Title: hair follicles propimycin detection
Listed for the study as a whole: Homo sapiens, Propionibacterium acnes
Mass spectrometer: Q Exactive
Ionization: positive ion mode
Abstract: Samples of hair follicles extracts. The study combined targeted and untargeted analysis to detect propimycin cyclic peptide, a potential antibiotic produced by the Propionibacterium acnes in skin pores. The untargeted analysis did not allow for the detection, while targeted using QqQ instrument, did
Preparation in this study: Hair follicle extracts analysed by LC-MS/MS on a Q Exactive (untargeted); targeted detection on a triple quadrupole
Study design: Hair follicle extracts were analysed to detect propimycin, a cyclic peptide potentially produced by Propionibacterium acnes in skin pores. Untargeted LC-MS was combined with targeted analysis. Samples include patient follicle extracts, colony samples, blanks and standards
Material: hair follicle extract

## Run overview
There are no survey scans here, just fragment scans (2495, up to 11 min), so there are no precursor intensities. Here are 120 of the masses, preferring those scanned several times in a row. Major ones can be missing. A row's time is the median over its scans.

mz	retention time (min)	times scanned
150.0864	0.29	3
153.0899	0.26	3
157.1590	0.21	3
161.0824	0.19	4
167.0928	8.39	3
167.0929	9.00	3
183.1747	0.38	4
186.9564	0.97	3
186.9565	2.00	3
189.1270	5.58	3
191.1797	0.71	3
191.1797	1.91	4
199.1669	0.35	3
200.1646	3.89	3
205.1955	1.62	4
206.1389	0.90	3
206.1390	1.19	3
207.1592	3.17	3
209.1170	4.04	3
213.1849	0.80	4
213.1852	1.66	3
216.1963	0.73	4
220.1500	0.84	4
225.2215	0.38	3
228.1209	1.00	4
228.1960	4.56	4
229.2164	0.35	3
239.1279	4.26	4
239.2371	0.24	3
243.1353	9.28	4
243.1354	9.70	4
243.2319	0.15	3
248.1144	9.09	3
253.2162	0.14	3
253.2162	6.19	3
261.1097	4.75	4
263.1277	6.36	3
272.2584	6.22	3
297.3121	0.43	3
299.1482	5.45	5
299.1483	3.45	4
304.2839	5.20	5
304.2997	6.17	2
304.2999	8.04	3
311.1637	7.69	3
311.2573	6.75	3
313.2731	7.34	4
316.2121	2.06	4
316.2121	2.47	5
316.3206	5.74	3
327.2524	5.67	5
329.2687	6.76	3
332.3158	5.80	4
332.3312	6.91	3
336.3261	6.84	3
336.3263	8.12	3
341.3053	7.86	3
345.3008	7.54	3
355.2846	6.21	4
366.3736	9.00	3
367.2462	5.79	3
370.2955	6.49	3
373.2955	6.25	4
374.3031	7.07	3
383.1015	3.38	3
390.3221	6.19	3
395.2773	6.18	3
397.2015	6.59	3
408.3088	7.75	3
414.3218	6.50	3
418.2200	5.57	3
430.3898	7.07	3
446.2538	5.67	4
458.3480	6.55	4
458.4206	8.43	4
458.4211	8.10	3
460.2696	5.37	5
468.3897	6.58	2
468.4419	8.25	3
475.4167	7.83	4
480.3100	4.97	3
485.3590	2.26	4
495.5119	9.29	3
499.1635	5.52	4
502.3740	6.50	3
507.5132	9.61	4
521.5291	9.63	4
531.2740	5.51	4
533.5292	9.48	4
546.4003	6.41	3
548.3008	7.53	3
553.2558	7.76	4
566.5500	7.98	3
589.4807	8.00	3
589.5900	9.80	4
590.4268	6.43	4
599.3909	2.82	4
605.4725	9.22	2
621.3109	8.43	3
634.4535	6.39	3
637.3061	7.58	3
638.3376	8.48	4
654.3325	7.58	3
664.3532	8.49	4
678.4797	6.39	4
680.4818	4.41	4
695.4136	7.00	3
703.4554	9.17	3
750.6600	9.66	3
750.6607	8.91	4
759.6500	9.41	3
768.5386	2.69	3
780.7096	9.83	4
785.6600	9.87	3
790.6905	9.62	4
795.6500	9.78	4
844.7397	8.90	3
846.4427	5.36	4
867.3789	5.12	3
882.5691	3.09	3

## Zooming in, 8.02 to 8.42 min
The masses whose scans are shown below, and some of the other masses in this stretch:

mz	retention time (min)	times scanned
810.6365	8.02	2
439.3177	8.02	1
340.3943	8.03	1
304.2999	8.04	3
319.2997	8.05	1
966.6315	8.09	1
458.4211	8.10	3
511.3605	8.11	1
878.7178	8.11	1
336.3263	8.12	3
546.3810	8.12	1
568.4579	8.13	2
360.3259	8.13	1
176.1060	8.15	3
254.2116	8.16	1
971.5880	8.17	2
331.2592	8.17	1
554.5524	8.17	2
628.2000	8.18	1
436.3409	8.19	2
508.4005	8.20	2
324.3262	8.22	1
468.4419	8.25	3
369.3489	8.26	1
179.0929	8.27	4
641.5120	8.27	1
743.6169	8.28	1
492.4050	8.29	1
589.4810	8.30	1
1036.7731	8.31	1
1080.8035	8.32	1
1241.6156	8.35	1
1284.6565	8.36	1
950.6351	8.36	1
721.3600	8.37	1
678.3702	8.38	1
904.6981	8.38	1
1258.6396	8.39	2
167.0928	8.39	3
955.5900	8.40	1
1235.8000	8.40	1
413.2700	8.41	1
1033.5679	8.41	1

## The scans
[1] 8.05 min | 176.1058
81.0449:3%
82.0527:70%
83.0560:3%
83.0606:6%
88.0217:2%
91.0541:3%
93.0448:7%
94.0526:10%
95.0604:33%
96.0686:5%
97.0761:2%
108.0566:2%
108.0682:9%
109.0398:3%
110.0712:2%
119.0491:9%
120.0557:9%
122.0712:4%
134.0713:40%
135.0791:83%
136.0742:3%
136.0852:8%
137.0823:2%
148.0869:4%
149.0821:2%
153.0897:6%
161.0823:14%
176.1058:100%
By mass alone: 134.0713 C7H8N3+, 120.0557 C6H6N3+. No formula scored well. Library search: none.

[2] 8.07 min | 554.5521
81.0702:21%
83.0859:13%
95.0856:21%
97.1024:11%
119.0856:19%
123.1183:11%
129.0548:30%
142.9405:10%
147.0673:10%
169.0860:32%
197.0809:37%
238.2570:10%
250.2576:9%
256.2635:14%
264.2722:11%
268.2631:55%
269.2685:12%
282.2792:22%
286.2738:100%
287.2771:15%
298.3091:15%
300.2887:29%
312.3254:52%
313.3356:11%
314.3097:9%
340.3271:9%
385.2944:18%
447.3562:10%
By mass alone: 129.0548 C6H9O3+, 119.0856 C9H11+, 95.0856 C7H11+, 83.0859 C6H11+, 81.0702 C6H9+. Candidate ion formulas, none certain: C35H72NO3+, score 0.48. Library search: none.

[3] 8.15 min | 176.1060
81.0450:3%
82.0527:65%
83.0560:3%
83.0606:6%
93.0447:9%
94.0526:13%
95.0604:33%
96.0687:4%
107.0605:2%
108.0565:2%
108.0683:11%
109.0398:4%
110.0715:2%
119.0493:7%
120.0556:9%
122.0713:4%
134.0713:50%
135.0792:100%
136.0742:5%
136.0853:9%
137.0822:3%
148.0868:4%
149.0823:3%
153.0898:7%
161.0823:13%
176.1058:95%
Tentative composition C11H14NO+. This spectrum alone may not be enough to confirm it.

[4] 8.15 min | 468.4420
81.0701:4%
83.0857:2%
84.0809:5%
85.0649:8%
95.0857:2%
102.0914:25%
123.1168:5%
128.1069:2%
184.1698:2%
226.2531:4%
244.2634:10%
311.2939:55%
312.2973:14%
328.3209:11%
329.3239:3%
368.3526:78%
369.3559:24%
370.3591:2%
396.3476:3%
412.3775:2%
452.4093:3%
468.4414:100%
Tentative composition C29H58NO3+. Estimated probability 0.78.
Assigned peaks: 81.0701: C6H9+; 84.0809: C5H10N+; 85.0649: C5H9O+; 102.0914: C5H12NO+; 226.2531: C15H32N+; 244.2634: C15H34NO+; 311.2939: C20H39O2+ loss of C9H19NO; 328.3209: C20H42NO2+ loss of C9H16O; 368.3526: C23H46NO2+ loss of C6H12O; 396.3476: C24H46NO3+ loss of C5H12; 468.4414: C29H58NO3+ (precursor)

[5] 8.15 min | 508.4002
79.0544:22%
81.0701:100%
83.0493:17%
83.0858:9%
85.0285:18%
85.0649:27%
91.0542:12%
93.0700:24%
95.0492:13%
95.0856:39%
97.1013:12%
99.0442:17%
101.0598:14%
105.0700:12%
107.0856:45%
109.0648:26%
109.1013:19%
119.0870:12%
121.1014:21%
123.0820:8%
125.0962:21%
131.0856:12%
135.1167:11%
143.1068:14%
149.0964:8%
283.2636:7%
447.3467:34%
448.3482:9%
Ion C30H54NO5+, likely [M+NH4]+ of C30H50O5; structure open. Estimated probability 0.71.
Assigned peaks: 79.0544: C6H7+; 81.0701: C6H9+; 83.0493: C5H7O+; 83.0858: C6H11+; 85.0285: C4H5O2+; 85.0649: C5H9O+; 91.0542: C7H7+; 93.0700: C7H9+; 95.0492: C6H7O+; 95.0856: C7H11+; 97.1013: C7H13+; 99.0442: C5H7O2+; 101.0598: C5H9O2+; 105.0700: C8H9+; 107.0856: C8H11+; 109.0648: C7H9O+; 109.1013: C8H13+; 125.0962: C8H13O+; 131.0856: C10H11+; 143.1068: C8H15O2+; 149.0964: C10H13O+; 283.2636: C18H35O2+; 447.3467: C28H47O4+ loss of C2H7NO

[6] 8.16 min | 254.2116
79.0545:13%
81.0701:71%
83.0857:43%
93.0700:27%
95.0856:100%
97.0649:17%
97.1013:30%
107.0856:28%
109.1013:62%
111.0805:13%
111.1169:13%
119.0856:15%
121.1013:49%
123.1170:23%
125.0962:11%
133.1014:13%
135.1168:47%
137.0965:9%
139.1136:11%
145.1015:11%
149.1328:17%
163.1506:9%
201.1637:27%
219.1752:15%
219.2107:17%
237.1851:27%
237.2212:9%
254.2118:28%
Ion formula C15H28NO2+; adduct and structure open. Estimated probability 0.97.
Assigned peaks: 79.0545: C6H7+ loss of C9H21NO2; 81.0701: C6H9+ loss of C9H19NO2; 83.0857: C6H11+ loss of C9H17NO2; 93.0700: C7H9+ loss of C8H19NO2; 95.0856: C7H11+ loss of C8H17NO2; 97.0649: C6H9O+ loss of C9H19NO; 97.1013: C7H13+ loss of C8H15NO2; 107.0856: C8H11+ loss of C7H17NO2; 109.1013: C8H13+ loss of C7H15NO2; 111.0805: C7H11O+ loss of C8H17NO; 111.1169: C8H15+ loss of C7H13NO2; 119.0856: C9H11+; 125.0962: C8H13O+ loss of C7H15NO; 133.1014: C10H13+; 137.0965: C9H13O+ loss of C6H15NO; 149.1328: C11H17+ loss of C4H11NO2; 201.1637: C15H21+ loss of 2 H2O + NH3; 219.1752: C15H23O+ loss of H2O + NH3; 237.1851: C15H25O2+ loss of NH3; 254.2118: C15H28NO2+ (precursor)

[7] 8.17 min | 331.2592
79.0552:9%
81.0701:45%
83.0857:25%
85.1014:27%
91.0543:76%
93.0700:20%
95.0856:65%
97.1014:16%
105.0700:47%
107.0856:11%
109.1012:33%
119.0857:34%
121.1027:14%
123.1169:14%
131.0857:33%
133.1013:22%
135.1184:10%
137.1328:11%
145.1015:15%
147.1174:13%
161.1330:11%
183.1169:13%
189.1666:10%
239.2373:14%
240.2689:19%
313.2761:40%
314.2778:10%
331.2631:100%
Level 4: C20H36O2 | [M+Na]+.
Assigned peaks: 79.0552: C6H7+; 81.0701: C6H9+; 83.0857: C6H11+; 85.1014: C6H13+; 91.0543: C7H7+; 93.0700: C7H9+; 95.0856: C7H11+; 97.1014: C7H13+; 105.0700: C8H9+; 107.0856: C8H11+; 109.1012: C8H13+; 119.0857: C9H11+; 131.0857: C10H11+; 133.1013: C10H13+; 137.1328: C10H17+ loss of C10H19NaO2; 145.1015: C11H13+; 147.1174: C11H15+; 161.1330: C12H17+; 239.2373: C16H31O+ loss of C4H5NaO; 331.2631: C20H36NaO2+ (precursor)

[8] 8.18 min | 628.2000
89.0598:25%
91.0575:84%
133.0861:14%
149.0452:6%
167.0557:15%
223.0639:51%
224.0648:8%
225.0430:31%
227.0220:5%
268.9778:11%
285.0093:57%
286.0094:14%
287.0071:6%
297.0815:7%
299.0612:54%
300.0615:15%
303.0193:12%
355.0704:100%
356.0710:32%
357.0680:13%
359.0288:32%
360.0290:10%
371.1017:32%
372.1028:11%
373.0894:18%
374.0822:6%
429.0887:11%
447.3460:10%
Reads as siloxane background ion. Estimated probability 0.95.

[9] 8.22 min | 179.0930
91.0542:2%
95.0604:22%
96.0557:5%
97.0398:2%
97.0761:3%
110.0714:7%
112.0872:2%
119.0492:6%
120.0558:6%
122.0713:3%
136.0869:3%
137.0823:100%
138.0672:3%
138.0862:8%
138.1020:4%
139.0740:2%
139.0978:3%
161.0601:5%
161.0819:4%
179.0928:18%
Ion C8H11N4O+, likely [M+H]+ of C8H10N4O; structure open. Estimated probability 0.83.
Assigned peaks: 95.0604: C5H7N2+ loss of C3H4N2O; 96.0557: C4H6N3+ loss of C4H5NO; 110.0714: C5H8N3+ loss of C3H3NO; 120.0558: C6H6N3+ loss of C2H5NO; 137.0823: C6H9N4+ loss of C2H2O; 179.0928: C8H11N4O+ (precursor)

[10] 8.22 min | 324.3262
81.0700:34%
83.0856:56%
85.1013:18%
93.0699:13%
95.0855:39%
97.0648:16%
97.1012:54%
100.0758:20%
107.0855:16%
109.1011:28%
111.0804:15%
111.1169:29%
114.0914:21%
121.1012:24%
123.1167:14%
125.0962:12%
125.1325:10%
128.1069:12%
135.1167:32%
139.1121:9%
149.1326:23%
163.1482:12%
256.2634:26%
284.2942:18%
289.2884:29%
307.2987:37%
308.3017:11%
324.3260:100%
Probably FA 21:1 amide, C21H41NO, as [M+H]+. Estimated probability 0.72.
Assigned peaks: 81.0700: C6H9+; 83.0856: C6H11+; 85.1013: C6H13+; 93.0699: C7H9+; 95.0855: C7H11+; 97.0648: C6H9O+; 97.1012: C7H13+; 100.0758: C5H10NO+; 107.0855: C8H11+; 109.1011: C8H13+; 111.0804: C7H11O+; 111.1169: C8H15+; 114.0914: C6H12NO+; 125.0962: C8H13O+ loss of C13H29N; 125.1325: C9H17+ loss of C12H25NO; 128.1069: C7H14NO+ loss of C14H28; 139.1121: C9H15O+ loss of C12H27N; 149.1326: C11H17+; 163.1482: C12H19+; 256.2634: C16H34NO+ loss of C5H8; 284.2942: C18H38NO+ loss of C3H4; 289.2884: C21H37+ loss of H2O + NH3; 307.2987: C21H39O+ loss of NH3; 324.3260: C21H42NO+ (precursor)

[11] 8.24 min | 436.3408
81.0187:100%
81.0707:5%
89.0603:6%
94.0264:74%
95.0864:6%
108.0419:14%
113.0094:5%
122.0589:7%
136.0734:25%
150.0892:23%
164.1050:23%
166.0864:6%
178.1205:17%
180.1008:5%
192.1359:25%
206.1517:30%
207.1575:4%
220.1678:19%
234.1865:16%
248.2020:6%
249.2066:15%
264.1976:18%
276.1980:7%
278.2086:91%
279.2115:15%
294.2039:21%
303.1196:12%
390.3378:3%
By mass alone: 95.0864 C7H11+, 89.0603 C4H9O2+, 81.0707 C6H9+. No formula scored well. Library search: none.

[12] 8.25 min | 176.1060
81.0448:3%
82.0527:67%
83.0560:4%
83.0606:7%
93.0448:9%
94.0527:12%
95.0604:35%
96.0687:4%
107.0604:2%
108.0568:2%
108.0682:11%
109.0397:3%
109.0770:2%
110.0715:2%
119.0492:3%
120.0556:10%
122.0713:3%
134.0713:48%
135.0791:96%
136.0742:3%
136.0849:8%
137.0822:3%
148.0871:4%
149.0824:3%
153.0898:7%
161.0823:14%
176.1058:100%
Tentative composition C11H14NO+. This spectrum alone may not be enough to confirm it.

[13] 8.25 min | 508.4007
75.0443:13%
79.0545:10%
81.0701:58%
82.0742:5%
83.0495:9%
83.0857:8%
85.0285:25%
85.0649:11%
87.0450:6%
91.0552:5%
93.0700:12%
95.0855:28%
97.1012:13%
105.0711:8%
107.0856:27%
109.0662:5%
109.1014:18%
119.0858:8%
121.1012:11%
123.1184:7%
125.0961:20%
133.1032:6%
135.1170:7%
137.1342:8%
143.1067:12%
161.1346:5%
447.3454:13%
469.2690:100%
Ion formula C30H54NO5+; adduct and structure open. Estimated probability 0.99.
Assigned peaks: 75.0443: C3H7O2+; 79.0545: C6H7+; 81.0701: C6H9+; 83.0495: C5H7O+; 83.0857: C6H11+; 85.0285: C4H5O2+; 85.0649: C5H9O+; 87.0450: C4H7O2+; 91.0552: C7H7+; 93.0700: C7H9+; 95.0855: C7H11+; 97.1012: C7H13+; 107.0856: C8H11+; 109.1014: C8H13+; 119.0858: C9H11+; 125.0961: C8H13O+; 143.1067: C8H15O2+; 447.3454: C28H47O4+ loss of C2H7NO

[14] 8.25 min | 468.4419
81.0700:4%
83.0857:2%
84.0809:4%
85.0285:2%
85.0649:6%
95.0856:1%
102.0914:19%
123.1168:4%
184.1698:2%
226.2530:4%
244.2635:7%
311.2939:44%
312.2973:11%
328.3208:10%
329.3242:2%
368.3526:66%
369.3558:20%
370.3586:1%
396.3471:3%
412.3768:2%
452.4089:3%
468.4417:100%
[M+H]+ of C29H57NO3; a weak lead is CCCCCCCCCCCCCCCCCC(=O)OCCN1C(C)(C)CC(O)CC1(C)C or something close to it. Estimated probability 0.61. Class: Fatty Acyls.
Assigned peaks: 81.0700: C6H9+; 84.0809: C5H10N+; 85.0649: C5H9O+; 102.0914: C5H12NO+; 226.2530: C15H32N+; 244.2635: C15H34NO+; 311.2939: C20H39O2+ loss of C9H19NO; 328.3208: C20H42NO2+ loss of C9H16O; 368.3526: C23H46NO2+ loss of C6H12O; 396.3471: C24H46NO3+ loss of C5H12; 468.4417: C29H58NO3+ (precursor)

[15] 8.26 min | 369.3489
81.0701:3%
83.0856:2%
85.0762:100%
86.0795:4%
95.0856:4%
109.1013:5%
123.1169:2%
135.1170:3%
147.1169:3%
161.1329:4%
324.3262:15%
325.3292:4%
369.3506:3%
Tentative composition C27H45+. Much of the strong signal is not assigned to this ion.

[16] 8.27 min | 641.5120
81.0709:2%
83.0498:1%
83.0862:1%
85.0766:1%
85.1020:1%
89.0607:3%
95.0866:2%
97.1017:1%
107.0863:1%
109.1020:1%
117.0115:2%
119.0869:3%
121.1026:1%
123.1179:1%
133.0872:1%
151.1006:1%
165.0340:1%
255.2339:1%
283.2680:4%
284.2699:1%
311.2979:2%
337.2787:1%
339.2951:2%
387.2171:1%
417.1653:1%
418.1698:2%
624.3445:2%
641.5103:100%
By mass alone: 109.1020 C8H13+, 107.0863 C8H11+, 97.1017 C7H13+, 85.1020 C6H13+, 85.0766 C4H9N2+, 83.0862 C6H11+, 83.0498 C5H7O+. No formula scored well. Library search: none.

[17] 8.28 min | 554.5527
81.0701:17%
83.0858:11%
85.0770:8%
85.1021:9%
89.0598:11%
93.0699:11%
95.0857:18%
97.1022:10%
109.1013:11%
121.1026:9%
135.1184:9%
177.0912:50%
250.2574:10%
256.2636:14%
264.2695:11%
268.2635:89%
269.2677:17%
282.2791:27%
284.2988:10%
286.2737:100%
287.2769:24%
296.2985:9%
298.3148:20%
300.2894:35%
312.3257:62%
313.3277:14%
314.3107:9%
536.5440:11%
Mass differences fit H2O to 536.5440. Candidate ion formulas, none certain: C35H72NO3+, score 0.79. The first would be C35H71NO3 as [M+H]+. If C35H72NO3+: fragment formulas: 312.3257 C20H42NO+, 300.2894 C18H38NO2+, 286.2737 C17H36NO2+, 282.2791 C18H36NO+, 268.2635 C17H34NO+, 264.2695 C18H34N+, 256.2636 C16H34NO+, 109.1013 C8H13+, 97.1022 C7H13+, 95.0857 C7H11+, 93.0699 C7H9+, 85.1021 C6H13+, 83.0858 C6H11+, 81.0701 C6H9+. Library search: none.

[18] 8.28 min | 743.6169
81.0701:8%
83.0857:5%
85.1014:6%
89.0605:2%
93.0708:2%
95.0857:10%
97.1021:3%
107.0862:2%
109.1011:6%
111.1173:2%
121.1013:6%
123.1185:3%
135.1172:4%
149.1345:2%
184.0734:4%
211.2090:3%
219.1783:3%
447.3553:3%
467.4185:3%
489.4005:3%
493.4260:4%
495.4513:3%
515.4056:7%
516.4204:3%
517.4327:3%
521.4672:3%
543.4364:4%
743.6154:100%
By mass alone: 111.1173 C8H15+, 109.1011 C8H13+, 107.0862 C8H11+, 97.1021 C7H13+, 95.0857 C7H11+, 89.0605 C4H9O2+, 85.1014 C6H13+, 83.0857 C6H11+, 81.0701 C6H9+. Commonly read as 89.0605 (polyethylene glycol unit), though other structures fit. Candidate ion formulas, none certain: C42H83N2O8+, score 0.12. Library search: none.

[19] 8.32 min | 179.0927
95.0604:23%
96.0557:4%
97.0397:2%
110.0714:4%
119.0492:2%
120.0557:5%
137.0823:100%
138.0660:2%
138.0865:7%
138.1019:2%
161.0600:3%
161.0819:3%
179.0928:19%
Ion C8H11N4O+, likely [M+H]+ of C8H10N4O; structure open. Estimated probability 0.82.
Assigned peaks: 95.0604: C5H7N2+ loss of C3H4N2O; 96.0557: C4H6N3+ loss of C4H5NO; 110.0714: C5H8N3+ loss of C3H3NO; 120.0557: C6H6N3+ loss of C2H5NO; 137.0823: C6H9N4+ loss of C2H2O; 179.0928: C8H11N4O+ (precursor)

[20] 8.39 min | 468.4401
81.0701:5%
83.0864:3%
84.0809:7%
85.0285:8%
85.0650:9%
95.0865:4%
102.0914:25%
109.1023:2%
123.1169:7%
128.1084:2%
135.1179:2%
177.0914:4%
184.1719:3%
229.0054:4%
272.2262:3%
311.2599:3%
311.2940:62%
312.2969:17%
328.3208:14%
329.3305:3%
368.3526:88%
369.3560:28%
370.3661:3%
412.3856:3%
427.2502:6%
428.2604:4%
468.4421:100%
[M+H]+ of C29H57NO3; a weak lead is CCCCCCCCCCCCCCCCCC(=O)OCCN1C(C)(C)CC(O)CC1(C)C or something close to it. Estimated probability 0.60.
Assigned peaks: 81.0701: C6H9+; 84.0809: C5H10N+; 85.0285: C4H5O2+; 85.0650: C5H9O+; 95.0865: C7H11+; 102.0914: C5H12NO+; 311.2940: C20H39O2+ loss of C9H19NO; 328.3208: C20H42NO2+ loss of C9H16O; 368.3526: C23H46NO2+ loss of C6H12O; 468.4421: C29H58NO3+ (precursor)

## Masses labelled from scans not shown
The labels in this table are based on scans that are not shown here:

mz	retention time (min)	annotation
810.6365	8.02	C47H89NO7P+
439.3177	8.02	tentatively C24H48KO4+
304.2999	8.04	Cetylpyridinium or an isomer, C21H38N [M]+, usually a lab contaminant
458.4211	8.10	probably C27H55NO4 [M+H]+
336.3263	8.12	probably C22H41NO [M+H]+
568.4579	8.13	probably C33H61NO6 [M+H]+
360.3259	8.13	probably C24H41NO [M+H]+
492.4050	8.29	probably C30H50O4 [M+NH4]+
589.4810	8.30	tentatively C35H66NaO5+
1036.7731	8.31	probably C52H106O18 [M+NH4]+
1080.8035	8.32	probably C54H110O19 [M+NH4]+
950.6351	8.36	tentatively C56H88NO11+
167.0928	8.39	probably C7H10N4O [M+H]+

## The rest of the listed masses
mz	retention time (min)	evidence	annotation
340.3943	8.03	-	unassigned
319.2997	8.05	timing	probably [M+H-NH3]+ of the molecule that gives 336.3263 (C22H41NO)
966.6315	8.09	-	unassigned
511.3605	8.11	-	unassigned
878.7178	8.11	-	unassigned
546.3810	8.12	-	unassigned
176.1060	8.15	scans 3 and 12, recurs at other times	tentatively C11H14NO+ (perhaps background, or a peak's tail)
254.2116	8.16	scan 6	C15H28NO2+
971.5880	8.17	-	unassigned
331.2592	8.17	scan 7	probably C20H36O2 [M+Na]+
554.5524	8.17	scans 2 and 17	unassigned
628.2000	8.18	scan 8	probably a siloxane background ion
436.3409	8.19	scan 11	unassigned
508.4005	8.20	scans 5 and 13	probably C30H50O5 [M+NH4]+
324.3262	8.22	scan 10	likely FA 21:1 amide, C21H41NO [M+H]+
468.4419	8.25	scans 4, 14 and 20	tentatively CCCCCCCCCCCCCCCCCC(=O)OCCN1C(C)(C)CC(O)CC1(C)C or an isomer, C29H57NO3 [M+H]+, usually a lab contaminant
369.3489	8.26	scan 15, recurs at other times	tentatively C27H45+ (the spectrum may be mixed) (perhaps background, or a peak's tail)
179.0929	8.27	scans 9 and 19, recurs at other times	probably C8H10N4O [M+H]+ (perhaps background, or a peak's tail)
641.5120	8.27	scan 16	unassigned
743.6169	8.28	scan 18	unassigned
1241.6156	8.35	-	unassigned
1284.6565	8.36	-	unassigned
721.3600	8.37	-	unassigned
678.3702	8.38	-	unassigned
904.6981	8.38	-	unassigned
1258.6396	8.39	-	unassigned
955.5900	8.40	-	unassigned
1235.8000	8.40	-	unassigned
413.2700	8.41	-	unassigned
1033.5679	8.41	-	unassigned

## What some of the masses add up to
- At 8.12 min, 2 masses probably come from one molecule, C22H41NO: 336.3263 [M+H]+ and 319.2997 [M+H-NH3]+.